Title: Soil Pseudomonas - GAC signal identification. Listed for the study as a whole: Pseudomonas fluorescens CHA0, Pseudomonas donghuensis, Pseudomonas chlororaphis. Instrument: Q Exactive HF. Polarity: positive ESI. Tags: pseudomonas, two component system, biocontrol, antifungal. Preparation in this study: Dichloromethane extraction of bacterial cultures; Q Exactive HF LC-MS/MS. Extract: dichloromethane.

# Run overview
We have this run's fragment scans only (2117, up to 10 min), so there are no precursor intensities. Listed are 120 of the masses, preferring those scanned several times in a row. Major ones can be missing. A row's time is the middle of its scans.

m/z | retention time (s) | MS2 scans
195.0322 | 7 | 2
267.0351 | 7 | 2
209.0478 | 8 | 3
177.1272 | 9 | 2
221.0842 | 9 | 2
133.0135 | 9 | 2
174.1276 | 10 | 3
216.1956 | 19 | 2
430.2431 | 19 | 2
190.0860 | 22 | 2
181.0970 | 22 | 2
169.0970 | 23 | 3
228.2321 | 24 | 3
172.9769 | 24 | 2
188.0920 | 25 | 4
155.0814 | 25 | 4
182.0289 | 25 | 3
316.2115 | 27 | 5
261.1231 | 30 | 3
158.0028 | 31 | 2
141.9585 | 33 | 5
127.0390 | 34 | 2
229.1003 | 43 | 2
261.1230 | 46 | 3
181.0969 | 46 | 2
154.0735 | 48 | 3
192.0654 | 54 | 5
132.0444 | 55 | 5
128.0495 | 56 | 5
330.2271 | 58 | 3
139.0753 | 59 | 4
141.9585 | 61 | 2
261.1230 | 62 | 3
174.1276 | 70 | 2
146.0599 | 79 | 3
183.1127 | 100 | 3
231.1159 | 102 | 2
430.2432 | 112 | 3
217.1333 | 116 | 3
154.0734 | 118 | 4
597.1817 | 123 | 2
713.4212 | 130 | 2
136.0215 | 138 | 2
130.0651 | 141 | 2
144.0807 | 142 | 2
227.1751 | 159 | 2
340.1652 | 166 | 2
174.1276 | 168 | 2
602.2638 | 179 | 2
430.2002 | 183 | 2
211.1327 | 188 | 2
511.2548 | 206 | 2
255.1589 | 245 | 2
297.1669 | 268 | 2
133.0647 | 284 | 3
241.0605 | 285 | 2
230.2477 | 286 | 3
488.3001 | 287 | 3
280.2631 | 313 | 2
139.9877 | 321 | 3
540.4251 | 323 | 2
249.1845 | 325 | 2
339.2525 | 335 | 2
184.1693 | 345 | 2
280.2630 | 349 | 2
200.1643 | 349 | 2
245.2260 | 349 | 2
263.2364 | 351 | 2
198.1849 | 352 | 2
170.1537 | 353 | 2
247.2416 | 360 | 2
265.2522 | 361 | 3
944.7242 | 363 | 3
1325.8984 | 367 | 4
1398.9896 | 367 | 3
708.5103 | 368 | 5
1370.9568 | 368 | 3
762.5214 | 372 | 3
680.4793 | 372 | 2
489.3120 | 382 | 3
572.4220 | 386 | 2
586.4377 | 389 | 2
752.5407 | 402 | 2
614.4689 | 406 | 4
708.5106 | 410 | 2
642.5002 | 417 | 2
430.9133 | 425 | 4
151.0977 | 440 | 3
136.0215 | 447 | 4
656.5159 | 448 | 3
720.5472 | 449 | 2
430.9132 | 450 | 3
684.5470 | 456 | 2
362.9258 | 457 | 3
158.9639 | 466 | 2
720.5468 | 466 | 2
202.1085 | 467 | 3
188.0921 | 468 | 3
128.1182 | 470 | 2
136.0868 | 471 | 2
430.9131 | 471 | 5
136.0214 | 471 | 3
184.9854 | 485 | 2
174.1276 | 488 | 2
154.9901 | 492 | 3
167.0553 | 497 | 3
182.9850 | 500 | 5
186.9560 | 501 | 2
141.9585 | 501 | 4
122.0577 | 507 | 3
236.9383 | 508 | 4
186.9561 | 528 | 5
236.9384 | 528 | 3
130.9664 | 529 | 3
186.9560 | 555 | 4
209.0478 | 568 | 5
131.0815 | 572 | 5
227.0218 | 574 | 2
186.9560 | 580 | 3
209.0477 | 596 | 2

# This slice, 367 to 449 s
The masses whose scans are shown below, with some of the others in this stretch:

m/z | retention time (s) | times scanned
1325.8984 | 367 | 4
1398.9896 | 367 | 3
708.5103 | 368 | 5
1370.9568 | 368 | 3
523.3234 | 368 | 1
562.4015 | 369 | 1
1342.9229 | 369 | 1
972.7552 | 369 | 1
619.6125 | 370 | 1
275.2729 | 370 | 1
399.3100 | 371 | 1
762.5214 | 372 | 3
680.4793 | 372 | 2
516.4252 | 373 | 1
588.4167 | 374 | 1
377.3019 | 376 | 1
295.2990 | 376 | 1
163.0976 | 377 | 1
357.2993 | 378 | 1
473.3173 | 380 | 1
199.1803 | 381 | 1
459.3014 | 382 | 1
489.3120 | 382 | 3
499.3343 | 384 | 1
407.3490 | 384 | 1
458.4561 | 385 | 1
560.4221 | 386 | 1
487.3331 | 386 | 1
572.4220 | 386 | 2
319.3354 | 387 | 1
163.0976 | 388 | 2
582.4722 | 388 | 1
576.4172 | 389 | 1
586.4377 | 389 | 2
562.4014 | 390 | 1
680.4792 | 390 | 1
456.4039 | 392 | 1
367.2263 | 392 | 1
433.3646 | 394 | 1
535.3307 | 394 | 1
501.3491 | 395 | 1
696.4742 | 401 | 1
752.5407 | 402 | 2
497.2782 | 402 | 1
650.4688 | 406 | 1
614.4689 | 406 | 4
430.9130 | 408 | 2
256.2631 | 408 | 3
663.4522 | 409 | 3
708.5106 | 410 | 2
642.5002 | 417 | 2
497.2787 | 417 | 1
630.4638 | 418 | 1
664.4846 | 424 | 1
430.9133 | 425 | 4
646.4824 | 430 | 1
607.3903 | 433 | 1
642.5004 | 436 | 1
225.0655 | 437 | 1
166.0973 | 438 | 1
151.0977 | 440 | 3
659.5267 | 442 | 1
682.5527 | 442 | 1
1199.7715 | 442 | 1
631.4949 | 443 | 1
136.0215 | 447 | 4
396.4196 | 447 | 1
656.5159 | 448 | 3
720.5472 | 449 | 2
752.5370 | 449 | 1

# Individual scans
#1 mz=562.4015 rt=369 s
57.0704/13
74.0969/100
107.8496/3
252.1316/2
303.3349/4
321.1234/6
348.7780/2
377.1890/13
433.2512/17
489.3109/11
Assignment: Low-mass fragments fit 74.0969 C4H12N+, 57.0704 C4H9+. Ranked ion formulas (unconfirmed): C33H57NO4P+ 0.33. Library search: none.

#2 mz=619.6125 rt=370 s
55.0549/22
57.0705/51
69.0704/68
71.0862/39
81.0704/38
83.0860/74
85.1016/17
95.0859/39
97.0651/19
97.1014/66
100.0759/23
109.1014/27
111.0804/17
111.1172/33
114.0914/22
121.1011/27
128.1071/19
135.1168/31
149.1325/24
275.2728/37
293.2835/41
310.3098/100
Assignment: Composition C40H79N2O2+; not identified further.
Peaks: 293.2835: C20H37O+; 275.2728: C20H35+; 149.1325: C11H17+; 135.1168: C10H15+; 128.1071: C7H14NO+; 121.1011: C9H13+; 114.0914: C6H12NO+; 111.1172: C8H15+; 111.0804: C7H11O+; 109.1014: C8H13+; 100.0759: C5H10NO+; 97.1014: C7H13+; 97.0651: C6H9O+; 95.0859: C7H11+; 85.1016: C6H13+; 83.0860: C6H11+; 81.0704: C6H9+; 71.0862: C5H11+; 69.0704: C5H9+; 57.0705: C4H9+; 55.0549: C4H7+

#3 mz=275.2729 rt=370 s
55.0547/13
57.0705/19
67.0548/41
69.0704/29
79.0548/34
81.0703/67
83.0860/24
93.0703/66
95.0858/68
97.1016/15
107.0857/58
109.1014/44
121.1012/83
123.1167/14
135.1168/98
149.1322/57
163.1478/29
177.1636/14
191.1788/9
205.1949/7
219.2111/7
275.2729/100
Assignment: Composition C20H35+; not identified further.
Peaks: 275.2729: C20H35+ (precursor); 219.2111: C16H27+; 205.1949: C15H25+; 191.1788: C14H23+; 177.1636: C13H21+; 163.1478: C12H19+; 149.1322: C11H17+; 135.1168: C10H15+; 123.1167: C9H15+; 121.1012: C9H13+; 109.1014: C8H13+; 107.0857: C8H11+; 97.1016: C7H13+; 95.0858: C7H11+; 93.0703: C7H9+; 83.0860: C6H11+; 81.0703: C6H9+; 79.0548: C6H7+; 69.0704: C5H9+; 67.0548: C5H7+; 57.0705: C4H9+; 55.0547: C4H7+

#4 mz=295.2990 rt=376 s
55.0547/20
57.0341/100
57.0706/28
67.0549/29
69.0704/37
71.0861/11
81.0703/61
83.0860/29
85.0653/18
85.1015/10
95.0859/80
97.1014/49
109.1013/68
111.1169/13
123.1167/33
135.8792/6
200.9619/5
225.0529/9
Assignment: Composition C20H39O+; not identified further.
Peaks: 123.1167: C9H15+; 111.1169: C8H15+; 109.1013: C8H13+; 97.1014: C7H13+; 95.0859: C7H11+; 85.1015: C6H13+; 85.0653: C5H9O+; 83.0860: C6H11+; 81.0703: C6H9+; 71.0861: C5H11+; 69.0704: C5H9+; 67.0549: C5H7+; 57.0706: C4H9+; 57.0341: C3H5O+; 55.0547: C4H7+

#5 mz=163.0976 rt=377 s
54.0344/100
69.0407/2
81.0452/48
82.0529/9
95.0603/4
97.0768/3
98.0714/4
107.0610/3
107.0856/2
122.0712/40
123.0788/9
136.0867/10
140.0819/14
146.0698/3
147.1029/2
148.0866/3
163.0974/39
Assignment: Composition C8H11N4+; not identified further.
Peaks: 163.0974: C8H11N4+ (precursor); 136.0867: C7H10N3+; 122.0712: C6H8N3+; 95.0603: C5H7N2+; 81.0452: C4H5N2+; 54.0344: C3H4N+

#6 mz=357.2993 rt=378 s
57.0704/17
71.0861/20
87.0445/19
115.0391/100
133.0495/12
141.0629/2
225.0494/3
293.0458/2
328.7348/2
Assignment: Ion C21H41O4+, likely [M+H]+ of C21H40O4; structure open.
Peaks: 133.0495: C5H9O4+; 115.0391: C5H7O3+; 87.0445: C4H7O2+; 71.0861: C5H11+; 57.0704: C4H9+
Candidates for C21H40O4 [M+H]+, with the chance of each: bis(2-ethylhexyl) pentanedioate, CCCCC(CC)COC(=O)CCCC(=O)OCC(CC)CCCC, p=0.14; bis(2-ethylhexyl) 2-methylbutanedioate, CCCCC(CC)COC(=O)CC(C)C(=O)OCC(CC)CCCC, p=0.03; none of these, p=0.83

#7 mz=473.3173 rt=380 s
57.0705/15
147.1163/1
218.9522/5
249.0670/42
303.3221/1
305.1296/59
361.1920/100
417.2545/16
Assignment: Ion C29H46O3P+, likely [M+H]+ of C29H45O3P; structure open.
Peaks: 417.2545: C25H38O3P+; 361.1920: C21H30O3P+; 305.1296: C17H22O3P+; 249.0670: C13H14O3P+; 57.0705: C4H9+
Candidates for C29H45O3P [M+H]+, with the chance of each: CC(C)(C)c1ccc(OP(C)(=O)Oc2ccc(C(C)(C)C)cc2C(C)(C)C)c(C(C)(C)C)c1, p=0.25; bis(2,4-ditert-butylphenyl) methyl phosphite, COP(Oc1ccc(C(C)(C)C)cc1C(C)(C)C)Oc1ccc(C(C)(C)C)cc1C(C)(C)C, p=0.14; Cc1cc(C(C)(C)C)c(OP(O)Oc2ccc(C(C)(C)C)cc2C(C)(C)C)c(C(C)(C)C)c1, p=0.11; none of these, p=0.50

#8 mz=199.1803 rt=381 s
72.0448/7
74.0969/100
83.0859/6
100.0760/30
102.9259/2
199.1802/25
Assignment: Ion C11H23N2O+, likely [M+H]+ of C11H22N2O; structure open.
Peaks: 199.1802: C11H23N2O+ (precursor); 100.0760: C5H10NO+; 83.0859: C6H11+; 74.0969: C4H12N+; 72.0448: C3H6NO+
Candidates for C11H22N2O [M+H]+, with the chance of each: 3-cyclohexyl-1,1-diethylurea, CCN(CC)C(=O)NC1CCCCC1, p=0.20; none of these, p=0.80

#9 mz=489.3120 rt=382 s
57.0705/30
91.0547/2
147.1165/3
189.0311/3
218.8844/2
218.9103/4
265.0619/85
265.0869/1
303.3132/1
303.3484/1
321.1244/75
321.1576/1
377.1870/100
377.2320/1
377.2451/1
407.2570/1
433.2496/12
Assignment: Ion C29H46O4P+, likely [M+H]+ of C29H45O4P; structure open.
Peaks: 433.2496: C25H38O4P+; 377.1870: C21H30O4P+; 321.1244: C17H22O4P+; 265.0619: C13H14O4P+; 57.0705: C4H9+

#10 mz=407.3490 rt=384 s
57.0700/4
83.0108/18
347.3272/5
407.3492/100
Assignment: Ion formula probably C24H48NaO3+.
Peaks: 407.3492: C24H48NaO3+ (precursor); 83.0108: C2H4NaO2+; 57.0700: C4H9+

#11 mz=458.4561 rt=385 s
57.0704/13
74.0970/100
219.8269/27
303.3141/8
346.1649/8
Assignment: Composition C28H60NO3+; not identified further.
Peaks: 57.0704: C4H9+

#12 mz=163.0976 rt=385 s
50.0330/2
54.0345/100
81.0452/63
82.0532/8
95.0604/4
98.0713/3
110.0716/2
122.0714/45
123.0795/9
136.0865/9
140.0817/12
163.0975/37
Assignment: Composition C8H11N4+; not identified further.
Peaks: 163.0975: C8H11N4+ (precursor); 136.0865: C7H10N3+; 122.0714: C6H8N3+; 95.0604: C5H7N2+; 81.0452: C4H5N2+; 54.0345: C3H4N+

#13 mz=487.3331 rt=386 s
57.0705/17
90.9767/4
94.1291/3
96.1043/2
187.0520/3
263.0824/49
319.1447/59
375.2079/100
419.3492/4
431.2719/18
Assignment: Ion C30H48O3P+, likely [M+H]+ of C30H47O3P; structure open.
Peaks: 431.2719: C26H40O3P+; 375.2079: C22H32O3P+; 57.0705: C4H9+
Candidates for C30H47O3P [M+H]+, with the chance of each: CCP(=O)(Oc1ccc(C(C)(C)C)cc1C(C)(C)C)Oc1ccc(C(C)(C)C)cc1C(C)(C)C (in silico), p=0.08; bis(2,4-ditert-butyl-6-methylphenyl) hydrogen phosphite, Cc1cc(C(C)(C)C)cc(C(C)(C)C)c1OP(O)Oc1c(C)cc(C(C)(C)C)cc1C(C)(C)C, p=0.06; bis(2,4-ditert-butylphenyl) ethyl phosphite, CCOP(Oc1ccc(C(C)(C)C)cc1C(C)(C)C)Oc1ccc(C(C)(C)C)cc1C(C)(C)C, p=0.04; bis(2,6-ditert-butyl-4-methylphenyl) hydrogen phosphite, Cc1cc(C(C)(C)C)c(OP(O)Oc2c(C(C)(C)C)cc(C)cc2C(C)(C)C)c(C(C)(C)C)c1, p=0.04; none of these, p=0.78

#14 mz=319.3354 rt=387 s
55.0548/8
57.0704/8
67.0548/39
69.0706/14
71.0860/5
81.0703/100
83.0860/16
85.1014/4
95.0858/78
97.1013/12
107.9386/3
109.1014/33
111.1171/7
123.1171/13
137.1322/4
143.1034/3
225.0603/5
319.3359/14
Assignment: Composition C23H43+; not identified further.
Peaks: 319.3359: C23H43+ (precursor); 123.1171: C9H15+; 111.1171: C8H15+; 109.1014: C8H13+; 97.1013: C7H13+; 95.0858: C7H11+; 83.0860: C6H11+; 81.0703: C6H9+; 71.0860: C5H11+; 69.0706: C5H9+; 67.0548: C5H7+; 57.0704: C4H9+; 55.0548: C4H7+

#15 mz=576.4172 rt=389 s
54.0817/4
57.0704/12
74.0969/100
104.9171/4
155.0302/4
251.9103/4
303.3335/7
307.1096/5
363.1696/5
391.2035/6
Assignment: Low-mass fragments fit 74.0969 C4H12N+, 57.0704 C4H9+. Ranked ion formulas (unconfirmed): C34H59NO4P+ 0.22. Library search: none.

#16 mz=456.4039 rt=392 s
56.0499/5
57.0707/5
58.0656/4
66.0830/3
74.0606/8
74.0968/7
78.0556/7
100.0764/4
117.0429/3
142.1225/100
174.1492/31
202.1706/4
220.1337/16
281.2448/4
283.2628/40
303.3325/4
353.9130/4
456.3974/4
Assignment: Ion formula probably C27H54NO4+.
Peaks: 283.2628: C18H35O2+; 174.1492: C9H20NO2+; 142.1225: C8H16NO+; 100.0764: C5H10NO+; 78.0556: C2H8NO2+; 74.0968: C4H12N+; 74.0606: C3H8NO+; 57.0707: C4H9+; 56.0499: C3H6N+

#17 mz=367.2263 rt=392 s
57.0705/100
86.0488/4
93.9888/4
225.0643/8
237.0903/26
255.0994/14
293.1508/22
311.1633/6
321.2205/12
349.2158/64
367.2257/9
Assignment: Composition C24H31O3+; not identified further.
Peaks: 367.2257: C24H31O3+ (precursor); 349.2158: C24H29O2+; 237.0903: C16H13O2+; 57.0705: C4H9+

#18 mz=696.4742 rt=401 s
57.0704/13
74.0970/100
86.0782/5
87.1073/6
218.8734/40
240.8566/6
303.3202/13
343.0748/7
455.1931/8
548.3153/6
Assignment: Low-mass fragments fit 74.0970 C4H12N+, 57.0704 C4H9+. No formula scored well. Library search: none.

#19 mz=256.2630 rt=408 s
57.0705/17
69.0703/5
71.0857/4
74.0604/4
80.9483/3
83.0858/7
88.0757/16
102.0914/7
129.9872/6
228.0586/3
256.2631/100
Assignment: [M+H]+ of C16H33NO; a weak lead is Palmitamide, CCCCCCCCCCCCCCCC(N)=O or something close to it.
Peaks: 256.2631: C16H34NO+ (precursor); 102.0914: C5H12NO+; 88.0757: C4H10NO+; 83.0858: C6H11+; 74.0604: C3H8NO+; 71.0857: C5H11+; 69.0703: C5H9+; 57.0705: C4H9+

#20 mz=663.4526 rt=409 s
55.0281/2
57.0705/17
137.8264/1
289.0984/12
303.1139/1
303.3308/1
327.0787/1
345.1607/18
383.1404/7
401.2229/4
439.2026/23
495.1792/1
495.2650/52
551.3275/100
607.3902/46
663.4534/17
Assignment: Formula C42H63O4P, ion [M+H]+. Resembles Tris(2,4-di-tert-butylphenyl)phosphate (CC(C)(C)c1ccc(OP(=O)(Oc2ccc(C(C)(C)C)cc2C(C)(C)C)Oc2ccc(C(C)(C)C)cc2C(C)(C)C)c(C(C)(C)C)c1) but not peak for peak; possibly an isomer.
Peaks: 663.4534: C42H64O4P+ (precursor); 607.3902: C38H56O4P+; 551.3275: C34H48O4P+; 495.2650: C30H40O4P+; 439.2026: C26H32O4P+; 383.1404: C22H24O4P+

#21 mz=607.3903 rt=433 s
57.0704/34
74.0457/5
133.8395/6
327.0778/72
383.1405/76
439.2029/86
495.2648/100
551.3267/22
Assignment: Ion C38H56O4P+, likely [M+H]+ of C38H55O4P; structure open.
Peaks: 439.2029: C26H32O4P+; 383.1405: C22H24O4P+; 327.0778: C18H16O4P+; 57.0704: C4H9+
Candidates for C38H55O4P [M+H]+, with the chance of each: CC(C)(C)c1ccc(OP(=O)(Oc2ccc(C(C)(C)C)cc2C(C)(C)C)Oc2ccc(C(C)(C)C)cc2C(C)(C)C)cc1 (in silico), p=0.15; (2-tert-butylphenyl) bis(2,4-ditert-butylphenyl) phosphate, CC(C)(C)c1ccc(OP(=O)(Oc2ccccc2C(C)(C)C)Oc2ccc(C(C)(C)C)cc2C(C)(C)C)c(C(C)(C)C)c1, p=0.14; none of these, p=0.71

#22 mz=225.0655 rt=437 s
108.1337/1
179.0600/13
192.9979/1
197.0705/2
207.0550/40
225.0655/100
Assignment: [M+H]+ of C13H8N2O2, probably phenazine-1-carboxylic acid, O=C(O)c1cccc2nc3ccccc3nc12.
Peaks: 225.0655: C13H9N2O2+ (precursor); 207.0550: C13H7N2O+; 197.0705: C12H9N2O+; 179.0600: C12H7N2+
Candidates for C13H8N2O2 [M+H]+, with the chance of each: phenazine-1-carboxylic acid, O=C(O)c1cccc2nc3ccccc3nc12, p=0.90; none of these, p=0.10

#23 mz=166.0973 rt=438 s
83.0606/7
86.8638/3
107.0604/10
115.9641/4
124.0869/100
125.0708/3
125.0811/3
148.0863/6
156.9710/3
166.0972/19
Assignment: Ion C8H12N3O+, likely [M+H]+ of C8H11N3O; structure open.
Peaks: 166.0972: C8H12N3O+ (precursor); 148.0863: C8H10N3+; 124.0869: C6H10N3+; 107.0604: C6H7N2+; 83.0606: C4H7N2+

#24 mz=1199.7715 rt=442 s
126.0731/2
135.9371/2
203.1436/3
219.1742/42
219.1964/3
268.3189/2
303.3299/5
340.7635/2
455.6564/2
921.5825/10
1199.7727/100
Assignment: Best structure, with high confidence: Antioxidant 1010, CC(C)(C)c1cc(CCC(=O)OCC(COC(=O)CCc2cc(C(C)(C)C)c(O)c(C(C)(C)C)c2)(COC(=O)CCc2cc(C(C)(C)C)c(O)c(C(C)(C)C)c2)COC(=O)CCc2cc(C(C)(C)C)c(O)c(C(C)(C)C)c2)cc(C(C)(C)C)c1O (C73H108O12, [M+Na]+).
Peaks: 1199.7727: C73H108NaO12+ (precursor); 219.1964: C12H27O3+; 219.1742: C15H23O+ (piece *Cc1cc(C(C)(C)C)c(O)c(C(C)(C)C)c1); 203.1436: C14H19O+
Candidates for C73H108O12 [M+Na]+, with the chance of each: Antioxidant 1010, CC(C)(C)c1cc(CCC(=O)OCC(COC(=O)CCc2cc(C(C)(C)C)c(O)c(C(C)(C)C)c2)(COC(=O)CCc2cc(C(C)(C)C)c(O)c(C(C)(C)C)c2)COC(=O)CCc2cc(C(C)(C)C)c(O)c(C(C)(C)C)c2)cc(C(C)(C)C)c1O, p=0.91; none of these, p=0.09

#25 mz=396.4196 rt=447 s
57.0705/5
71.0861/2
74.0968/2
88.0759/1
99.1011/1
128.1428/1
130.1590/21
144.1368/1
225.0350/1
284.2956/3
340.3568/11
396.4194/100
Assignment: Ion C26H54NO+, likely [M+H]+ of C26H53NO; structure open.
Peaks: 396.4194: C26H54NO+ (precursor); 340.3568: C22H46NO+; 284.2956: C18H38NO+; 130.1590: C8H20N+; 74.0968: C4H12N+; 71.0861: C5H11+; 57.0705: C4H9+
Candidates for C26H53NO [M+H]+, with the chance of each: N,N-dibutyloctadecanamide, CCCCCCCCCCCCCCCCCC(=O)N(CCCC)CCCC, p=0.35; N,N-bis(2-methylpropyl)octadecanamide, CCCCCCCCCCCCCCCCCC(=O)N(CC(C)C)CC(C)C, p=0.07; none of these, p=0.58

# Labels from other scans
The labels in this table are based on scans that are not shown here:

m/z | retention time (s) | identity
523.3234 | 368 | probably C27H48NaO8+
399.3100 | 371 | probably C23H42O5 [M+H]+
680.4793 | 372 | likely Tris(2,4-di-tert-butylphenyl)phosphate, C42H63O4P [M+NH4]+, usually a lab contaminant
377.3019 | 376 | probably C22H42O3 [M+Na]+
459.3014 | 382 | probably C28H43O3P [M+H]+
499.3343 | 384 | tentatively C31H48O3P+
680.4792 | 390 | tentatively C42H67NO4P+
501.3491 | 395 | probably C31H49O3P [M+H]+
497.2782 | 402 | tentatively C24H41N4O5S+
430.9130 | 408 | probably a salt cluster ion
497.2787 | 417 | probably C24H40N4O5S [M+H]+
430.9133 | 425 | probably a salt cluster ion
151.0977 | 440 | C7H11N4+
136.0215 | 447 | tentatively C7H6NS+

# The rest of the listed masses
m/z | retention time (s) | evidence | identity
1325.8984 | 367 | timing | probably [2M+H]+ of the molecule that gives 680.4793 (likely Tris(2,4-di-tert-butylphenyl)phosphate), usually a lab contaminant
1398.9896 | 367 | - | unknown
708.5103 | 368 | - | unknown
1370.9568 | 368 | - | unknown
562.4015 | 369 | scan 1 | unknown
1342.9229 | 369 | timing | probably [2M+NH4]+ of the molecule that gives 680.4793 (likely Tris(2,4-di-tert-butylphenyl)phosphate), usually a lab contaminant
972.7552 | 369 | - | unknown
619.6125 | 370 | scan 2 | C40H79N2O2+
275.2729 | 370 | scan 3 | C20H35+
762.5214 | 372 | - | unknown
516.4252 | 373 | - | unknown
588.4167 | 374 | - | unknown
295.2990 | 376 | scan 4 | C20H39O+
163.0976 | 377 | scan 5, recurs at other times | C8H11N4+ (perhaps background, or a peak's tail)
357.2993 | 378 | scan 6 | probably C21H40O4 [M+H]+
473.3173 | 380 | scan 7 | probably C29H45O3P [M+H]+
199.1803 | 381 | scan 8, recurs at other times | probably C11H22N2O [M+H]+ (perhaps background, or a peak's tail)
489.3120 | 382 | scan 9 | probably C29H45O4P [M+H]+
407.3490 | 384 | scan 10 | tentatively C24H48NaO3+
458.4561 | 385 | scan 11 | C28H60NO3+
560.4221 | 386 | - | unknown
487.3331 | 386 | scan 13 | probably C30H47O3P [M+H]+
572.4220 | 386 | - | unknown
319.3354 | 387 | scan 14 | C23H43+
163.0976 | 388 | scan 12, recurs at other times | C8H11N4+ (perhaps background, or a peak's tail)
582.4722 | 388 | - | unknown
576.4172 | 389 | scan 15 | unknown
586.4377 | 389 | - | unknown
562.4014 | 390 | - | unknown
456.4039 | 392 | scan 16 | tentatively C27H54NO4+
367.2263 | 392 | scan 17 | C24H31O3+
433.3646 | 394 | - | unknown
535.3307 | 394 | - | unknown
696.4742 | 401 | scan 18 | unknown
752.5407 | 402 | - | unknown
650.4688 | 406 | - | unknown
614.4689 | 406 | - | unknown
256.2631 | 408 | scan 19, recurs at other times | tentatively Palmitamide or an isomer, C16H33NO [M+H]+, usually a lab contaminant (perhaps background, or a peak's tail)
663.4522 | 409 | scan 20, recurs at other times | tentatively Tris(2,4-di-tert-butylphenyl)phosphate or an isomer, C42H63O4P [M+H]+, usually a lab contaminant (perhaps background, or a peak's tail)
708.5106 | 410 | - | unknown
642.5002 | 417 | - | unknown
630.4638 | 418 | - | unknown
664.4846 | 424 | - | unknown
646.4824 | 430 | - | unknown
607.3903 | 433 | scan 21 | probably C38H55O4P [M+H]+
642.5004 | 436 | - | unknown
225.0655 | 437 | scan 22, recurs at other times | likely phenazine-1-carboxylic acid, C13H8N2O2 [M+H]+ (perhaps background, or a peak's tail)
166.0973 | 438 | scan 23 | probably C8H11N3O [M+H]+
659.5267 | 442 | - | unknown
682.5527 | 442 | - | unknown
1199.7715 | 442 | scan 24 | Antioxidant 1010, C73H108O12 [M+Na]+, usually a lab contaminant
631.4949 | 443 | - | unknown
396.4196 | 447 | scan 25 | probably C26H53NO [M+H]+
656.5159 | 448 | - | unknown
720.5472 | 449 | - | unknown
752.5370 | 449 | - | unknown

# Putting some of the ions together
- At 372 s, 3 masses probably come from one molecule, likely Tris(2,4-di-tert-butylphenyl)phosphate (C42H63O4P), usually a lab contaminant: 680.4793 [M+NH4]+, 1325.8984 [2M+H]+ and 1342.9229 [2M+NH4]+.